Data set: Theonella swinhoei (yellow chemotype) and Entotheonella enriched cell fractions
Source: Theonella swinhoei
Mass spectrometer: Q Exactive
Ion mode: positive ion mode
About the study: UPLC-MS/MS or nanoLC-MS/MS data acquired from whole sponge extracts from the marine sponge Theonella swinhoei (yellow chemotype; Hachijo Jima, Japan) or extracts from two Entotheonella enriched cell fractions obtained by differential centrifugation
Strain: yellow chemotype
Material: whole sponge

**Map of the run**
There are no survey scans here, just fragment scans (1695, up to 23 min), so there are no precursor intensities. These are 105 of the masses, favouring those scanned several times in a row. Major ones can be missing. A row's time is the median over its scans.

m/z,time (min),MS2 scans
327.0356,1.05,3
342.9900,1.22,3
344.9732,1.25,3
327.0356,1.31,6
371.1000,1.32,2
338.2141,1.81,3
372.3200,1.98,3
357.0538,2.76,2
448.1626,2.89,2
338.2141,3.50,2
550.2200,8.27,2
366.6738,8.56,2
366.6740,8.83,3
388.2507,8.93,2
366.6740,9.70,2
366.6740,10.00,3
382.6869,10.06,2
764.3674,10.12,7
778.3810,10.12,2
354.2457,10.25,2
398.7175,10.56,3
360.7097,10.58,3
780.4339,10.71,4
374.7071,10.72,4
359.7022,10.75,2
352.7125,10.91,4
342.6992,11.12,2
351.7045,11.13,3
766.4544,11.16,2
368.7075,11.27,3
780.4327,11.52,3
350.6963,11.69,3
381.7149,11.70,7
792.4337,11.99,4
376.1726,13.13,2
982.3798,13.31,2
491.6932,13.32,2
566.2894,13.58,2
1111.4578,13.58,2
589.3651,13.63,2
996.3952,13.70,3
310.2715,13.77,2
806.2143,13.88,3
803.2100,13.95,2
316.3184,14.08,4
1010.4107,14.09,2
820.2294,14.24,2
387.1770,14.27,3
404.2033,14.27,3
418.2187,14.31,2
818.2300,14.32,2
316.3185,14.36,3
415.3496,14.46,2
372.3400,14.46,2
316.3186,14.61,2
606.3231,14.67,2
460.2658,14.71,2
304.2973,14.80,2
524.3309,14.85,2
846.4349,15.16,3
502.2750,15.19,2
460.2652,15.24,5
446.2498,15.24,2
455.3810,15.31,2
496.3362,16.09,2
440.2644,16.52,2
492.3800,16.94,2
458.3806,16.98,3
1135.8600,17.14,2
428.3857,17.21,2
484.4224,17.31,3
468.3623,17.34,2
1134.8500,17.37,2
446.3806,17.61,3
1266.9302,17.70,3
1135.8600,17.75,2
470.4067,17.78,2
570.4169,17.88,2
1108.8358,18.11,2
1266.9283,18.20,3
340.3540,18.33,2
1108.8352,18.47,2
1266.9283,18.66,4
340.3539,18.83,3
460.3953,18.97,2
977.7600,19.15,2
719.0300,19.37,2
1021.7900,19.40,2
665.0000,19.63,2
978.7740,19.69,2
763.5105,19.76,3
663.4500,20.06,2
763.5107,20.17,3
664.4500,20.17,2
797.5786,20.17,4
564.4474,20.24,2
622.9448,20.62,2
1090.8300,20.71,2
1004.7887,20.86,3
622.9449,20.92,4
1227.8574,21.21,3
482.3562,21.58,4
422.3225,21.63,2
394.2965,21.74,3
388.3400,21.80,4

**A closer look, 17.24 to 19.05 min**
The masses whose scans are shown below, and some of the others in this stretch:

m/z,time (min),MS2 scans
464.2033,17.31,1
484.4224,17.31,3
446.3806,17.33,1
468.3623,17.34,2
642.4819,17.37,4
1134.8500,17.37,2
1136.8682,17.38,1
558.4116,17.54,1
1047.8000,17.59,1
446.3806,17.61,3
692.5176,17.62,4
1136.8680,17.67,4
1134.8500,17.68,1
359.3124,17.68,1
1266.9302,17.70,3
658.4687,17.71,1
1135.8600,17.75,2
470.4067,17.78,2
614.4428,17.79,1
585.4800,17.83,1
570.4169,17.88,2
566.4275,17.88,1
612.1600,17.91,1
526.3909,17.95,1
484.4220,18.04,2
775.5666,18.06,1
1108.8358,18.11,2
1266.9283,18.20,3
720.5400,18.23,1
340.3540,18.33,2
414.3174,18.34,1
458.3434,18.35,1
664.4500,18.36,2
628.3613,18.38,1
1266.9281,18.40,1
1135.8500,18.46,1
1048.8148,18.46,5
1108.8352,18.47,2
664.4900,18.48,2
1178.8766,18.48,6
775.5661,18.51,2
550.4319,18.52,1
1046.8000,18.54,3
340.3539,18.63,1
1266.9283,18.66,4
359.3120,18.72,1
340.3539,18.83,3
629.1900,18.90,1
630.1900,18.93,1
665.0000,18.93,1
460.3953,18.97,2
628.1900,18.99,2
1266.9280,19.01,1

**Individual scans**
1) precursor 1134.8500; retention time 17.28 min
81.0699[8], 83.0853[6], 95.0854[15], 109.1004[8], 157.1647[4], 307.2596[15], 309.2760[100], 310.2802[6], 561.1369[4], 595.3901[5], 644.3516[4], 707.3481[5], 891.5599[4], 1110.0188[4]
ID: Small ions: 109.1004 C8H13+, 95.0854 C7H11+, 83.0853 C6H11+, 81.0699 C6H9+.

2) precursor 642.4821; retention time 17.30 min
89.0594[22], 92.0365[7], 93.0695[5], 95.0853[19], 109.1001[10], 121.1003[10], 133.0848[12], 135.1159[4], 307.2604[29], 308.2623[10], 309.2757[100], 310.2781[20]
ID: Small ions: 121.1003 C9H13+, 109.1001 C8H13+, 95.0853 C7H11+, 93.0695 C7H9+, 89.0594 C4H9O2+.

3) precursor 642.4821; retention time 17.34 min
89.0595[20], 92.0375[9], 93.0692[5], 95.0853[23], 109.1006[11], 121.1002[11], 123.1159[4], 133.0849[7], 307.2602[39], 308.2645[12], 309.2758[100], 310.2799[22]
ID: Small ions: 121.1002 C9H13+, 109.1006 C8H13+, 95.0853 C7H11+, 89.0595 C4H9O2+.

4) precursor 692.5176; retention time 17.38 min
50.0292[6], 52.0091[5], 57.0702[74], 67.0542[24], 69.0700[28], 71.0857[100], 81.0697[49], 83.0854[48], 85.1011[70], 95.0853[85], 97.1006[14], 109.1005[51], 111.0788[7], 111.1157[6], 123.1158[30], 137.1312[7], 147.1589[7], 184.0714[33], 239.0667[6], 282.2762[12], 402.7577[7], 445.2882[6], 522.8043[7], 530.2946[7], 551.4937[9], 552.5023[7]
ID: Composition C37H75NO8P+; not identified further. Likely class: Glycerophospholipids.
Peaks:
- m/z 57.0702 C4H9+
- m/z 67.0542 C5H7+
- m/z 69.0700 C5H9+
- m/z 71.0857 C5H11+
- m/z 81.0697 C6H9+
- m/z 83.0854 C6H11+
- m/z 85.1011 C6H13+
- m/z 95.0853 C7H11+
- m/z 97.1006 C7H13+
- m/z 109.1005 C8H13+
- m/z 111.0788 C7H11O+
- m/z 111.1157 C8H15+
- m/z 123.1158 C9H15+
- m/z 137.1312 C10H17+
- m/z 184.0714 C5H15NO4P+
- m/z 239.0667 C8H16O6P+
- m/z 282.2762 C18H36NO+
- m/z 445.2882 C20H46O8P+

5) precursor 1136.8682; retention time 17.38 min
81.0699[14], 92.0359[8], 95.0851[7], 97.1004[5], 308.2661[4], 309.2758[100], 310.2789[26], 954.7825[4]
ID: Small ions: 95.0851 C7H11+, 81.0699 C6H9+.

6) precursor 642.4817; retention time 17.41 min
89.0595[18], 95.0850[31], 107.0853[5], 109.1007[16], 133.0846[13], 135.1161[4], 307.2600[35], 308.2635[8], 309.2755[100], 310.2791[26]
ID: Small ions: 109.1007 C8H13+, 95.0850 C7H11+, 89.0595 C4H9O2+.

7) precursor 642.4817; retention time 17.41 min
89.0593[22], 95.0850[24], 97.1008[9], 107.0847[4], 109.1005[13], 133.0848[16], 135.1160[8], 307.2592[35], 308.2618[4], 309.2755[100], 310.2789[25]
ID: Small ions: 135.1160 C10H15+, 109.1005 C8H13+, 97.1008 C7H13+, 95.0850 C7H11+, 89.0593 C4H9O2+.

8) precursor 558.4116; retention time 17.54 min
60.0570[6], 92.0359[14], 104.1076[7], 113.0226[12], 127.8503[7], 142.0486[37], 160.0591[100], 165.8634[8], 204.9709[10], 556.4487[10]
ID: Small ions: 142.0486 C6H8NO3+, 113.0226 C5H5O3+.

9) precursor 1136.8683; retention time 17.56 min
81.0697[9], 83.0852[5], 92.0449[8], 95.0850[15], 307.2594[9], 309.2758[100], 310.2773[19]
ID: Small ions: 95.0850 C7H11+, 81.0697 C6H9+.

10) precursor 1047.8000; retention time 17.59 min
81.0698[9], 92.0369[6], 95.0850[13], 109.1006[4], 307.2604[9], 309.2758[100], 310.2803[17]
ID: Small ions: 95.0850 C7H11+, 81.0698 C6H9+.

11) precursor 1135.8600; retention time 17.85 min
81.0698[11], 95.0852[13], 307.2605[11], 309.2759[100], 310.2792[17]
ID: Small ions: 95.0852 C7H11+, 81.0698 C6H9+.

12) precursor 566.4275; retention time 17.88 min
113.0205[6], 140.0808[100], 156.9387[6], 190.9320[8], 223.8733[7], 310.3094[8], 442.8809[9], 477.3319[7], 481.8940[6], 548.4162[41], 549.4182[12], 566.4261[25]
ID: Neutral losses: H2O to 548.4162. Ranked ion formulas (unconfirmed): C35H56N3O3+, score 0.56. Top candidate: [M+H]+ of C35H55N3O3. Assuming C35H56N3O3+: peaks explained: 548.4162 C35H54N3O2+, 310.3094 C20H40NO+, 140.0808 C6H10N3O+.

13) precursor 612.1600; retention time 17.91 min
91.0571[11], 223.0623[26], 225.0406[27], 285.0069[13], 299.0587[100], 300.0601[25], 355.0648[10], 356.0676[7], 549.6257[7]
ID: Reads as siloxane background ion.

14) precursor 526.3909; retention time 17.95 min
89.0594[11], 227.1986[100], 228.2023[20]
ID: Likely formula C26H52O9 ([M+NH4]+, ion C26H56NO9+).
Candidates for C26H52O9 [M+NH4]+, with the chance of each:
- CCCCCCCCCCCC(=O)OCCOCCOCCOCCOCCOCCOCCO 0.53
- none of these 0.47
Peaks:
- m/z 89.0594 C4H9O2+
- m/z 227.1986 C14H27O2+

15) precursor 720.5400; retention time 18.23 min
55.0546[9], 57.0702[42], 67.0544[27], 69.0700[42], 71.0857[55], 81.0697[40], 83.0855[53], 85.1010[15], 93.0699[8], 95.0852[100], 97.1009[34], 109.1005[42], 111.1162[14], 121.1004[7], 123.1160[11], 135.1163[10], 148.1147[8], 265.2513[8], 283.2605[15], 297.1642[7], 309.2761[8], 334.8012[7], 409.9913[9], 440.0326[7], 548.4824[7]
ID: Small ions: 135.1163 C10H15+, 123.1160 C9H15+, 121.1004 C9H13+, 111.1162 C8H15+, 109.1005 C8H13+, 97.1009 C7H13+, 95.0852 C7H11+, 93.0699 C7H9+, 85.1010 C6H13+, 83.0855 C6H11+, 81.0697 C6H9+, 71.0857 C5H11+, 69.0700 C5H9+, 67.0544 C5H7+, 57.0702 C4H9+, 55.0546 C4H7+.

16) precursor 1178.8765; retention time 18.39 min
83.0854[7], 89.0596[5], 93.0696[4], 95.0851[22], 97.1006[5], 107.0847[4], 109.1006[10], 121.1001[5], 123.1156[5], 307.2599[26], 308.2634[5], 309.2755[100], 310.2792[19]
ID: Small ions: 123.1156 C9H15+, 121.1001 C9H13+, 109.1006 C8H13+, 97.1006 C7H13+, 95.0851 C7H11+, 89.0596 C4H9O2+, 83.0854 C6H11+.

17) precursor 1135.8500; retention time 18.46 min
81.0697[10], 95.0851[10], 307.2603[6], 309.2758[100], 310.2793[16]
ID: Small ions: 95.0851 C7H11+, 81.0697 C6H9+.

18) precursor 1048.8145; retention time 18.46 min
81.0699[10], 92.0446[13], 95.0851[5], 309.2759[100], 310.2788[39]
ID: Likely formula C58H110O14 ([M+NH4]+, ion C58H114NO14+).
Candidates for C58H110O14 [M+NH4]+, with the chance of each:
- CCCCCCCCC=CCCCCCCCC(=O)OCCOCCOCCOCCOCCOCCOCCOCCOCCOCCOCCOC(=O)CCCCCCCC=CCCCCCCCC (in silico) 0.20
- none of these 0.80
Peaks:
- m/z 81.0699 C6H9+
- m/z 95.0851 C7H11+
- m/z 309.2759 C20H37O2+

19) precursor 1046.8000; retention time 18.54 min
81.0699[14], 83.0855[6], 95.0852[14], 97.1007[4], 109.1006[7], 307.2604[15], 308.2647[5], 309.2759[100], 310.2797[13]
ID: Small ions: 109.1006 C8H13+, 95.0852 C7H11+, 83.0855 C6H11+, 81.0699 C6H9+.

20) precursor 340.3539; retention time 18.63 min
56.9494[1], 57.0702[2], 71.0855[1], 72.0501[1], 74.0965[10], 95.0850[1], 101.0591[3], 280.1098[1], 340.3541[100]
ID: Likely formula C22H45NO ([M+H]+, ion C22H46NO+). Likely class: Fatty Acyls.
Candidates for C22H45NO [M+H]+, with the chance of each:
- N,N-diethyloctadecanamide, CCCCCCCCCCCCCCCCCC(=O)N(CC)CC 0.49
- none of these 0.51
Peaks:
- m/z 57.0702 C4H9+
- m/z 71.0855 C5H11+
- m/z 74.0965 C4H12N+
- m/z 95.0850 C7H11+
- m/z 340.3541 C22H46NO+ precursor

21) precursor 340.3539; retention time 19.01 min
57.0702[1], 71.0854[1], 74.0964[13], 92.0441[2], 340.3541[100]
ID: Likely formula C22H45NO ([M+H]+, ion C22H46NO+). Likely class: Fatty Acyls.
Candidates for C22H45NO [M+H]+, with the chance of each:
- N,N-diethyloctadecanamide, CCCCCCCCCCCCCCCCCC(=O)N(CC)CC 0.49
- none of these 0.51
Peaks:
- m/z 57.0702 C4H9+
- m/z 71.0854 C5H11+
- m/z 74.0964 C4H12N+
- m/z 340.3541 C22H46NO+ precursor

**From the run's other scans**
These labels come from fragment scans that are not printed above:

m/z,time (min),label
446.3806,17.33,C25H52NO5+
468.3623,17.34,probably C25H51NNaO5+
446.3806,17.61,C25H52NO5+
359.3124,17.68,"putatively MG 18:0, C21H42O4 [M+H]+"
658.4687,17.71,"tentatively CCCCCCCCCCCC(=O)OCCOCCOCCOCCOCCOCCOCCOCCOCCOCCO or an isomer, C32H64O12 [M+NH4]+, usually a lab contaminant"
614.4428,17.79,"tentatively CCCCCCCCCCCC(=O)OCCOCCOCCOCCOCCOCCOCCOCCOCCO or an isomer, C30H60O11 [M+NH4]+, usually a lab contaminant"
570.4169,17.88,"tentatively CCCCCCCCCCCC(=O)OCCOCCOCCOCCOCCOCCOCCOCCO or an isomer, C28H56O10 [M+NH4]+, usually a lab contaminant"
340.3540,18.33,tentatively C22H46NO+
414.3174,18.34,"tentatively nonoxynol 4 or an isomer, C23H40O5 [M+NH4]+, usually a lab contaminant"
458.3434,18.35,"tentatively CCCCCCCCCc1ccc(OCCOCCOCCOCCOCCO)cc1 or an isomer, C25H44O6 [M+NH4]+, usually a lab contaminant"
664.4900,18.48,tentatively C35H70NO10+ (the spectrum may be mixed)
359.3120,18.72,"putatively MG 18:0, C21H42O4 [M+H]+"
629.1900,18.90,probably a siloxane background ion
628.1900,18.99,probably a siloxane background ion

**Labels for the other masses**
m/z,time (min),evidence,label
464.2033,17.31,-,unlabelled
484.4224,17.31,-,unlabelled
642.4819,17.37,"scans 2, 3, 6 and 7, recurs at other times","unlabelled (perhaps background, or a peak's tail)"
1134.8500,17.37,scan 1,unlabelled
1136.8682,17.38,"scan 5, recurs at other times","unlabelled (perhaps background, or a peak's tail)"
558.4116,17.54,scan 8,unlabelled
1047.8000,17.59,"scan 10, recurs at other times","unlabelled (perhaps background, or a peak's tail)"
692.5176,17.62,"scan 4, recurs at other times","C37H75NO8P+ (perhaps background, or a peak's tail)"
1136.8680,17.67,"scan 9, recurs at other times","unlabelled (perhaps background, or a peak's tail)"
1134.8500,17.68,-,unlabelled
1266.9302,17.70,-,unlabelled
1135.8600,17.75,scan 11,unlabelled
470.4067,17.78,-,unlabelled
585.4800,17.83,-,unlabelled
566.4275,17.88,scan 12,unlabelled
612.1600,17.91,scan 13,probably a siloxane background ion
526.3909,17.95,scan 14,probably C26H52O9 [M+NH4]+
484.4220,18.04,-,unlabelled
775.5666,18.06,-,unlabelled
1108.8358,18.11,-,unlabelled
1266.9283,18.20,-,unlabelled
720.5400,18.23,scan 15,unlabelled
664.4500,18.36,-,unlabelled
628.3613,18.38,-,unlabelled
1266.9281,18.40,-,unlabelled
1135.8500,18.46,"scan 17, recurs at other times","unlabelled (perhaps background, or a peak's tail)"
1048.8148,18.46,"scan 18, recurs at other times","probably C58H110O14 [M+NH4]+ (perhaps background, or a peak's tail)"
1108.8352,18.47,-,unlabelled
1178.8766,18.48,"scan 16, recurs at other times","unlabelled (perhaps background, or a peak's tail)"
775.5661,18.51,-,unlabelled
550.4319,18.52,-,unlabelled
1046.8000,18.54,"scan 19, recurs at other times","unlabelled (perhaps background, or a peak's tail)"
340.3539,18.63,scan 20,probably C22H45NO [M+H]+
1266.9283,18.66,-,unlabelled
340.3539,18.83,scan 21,probably C22H45NO [M+H]+
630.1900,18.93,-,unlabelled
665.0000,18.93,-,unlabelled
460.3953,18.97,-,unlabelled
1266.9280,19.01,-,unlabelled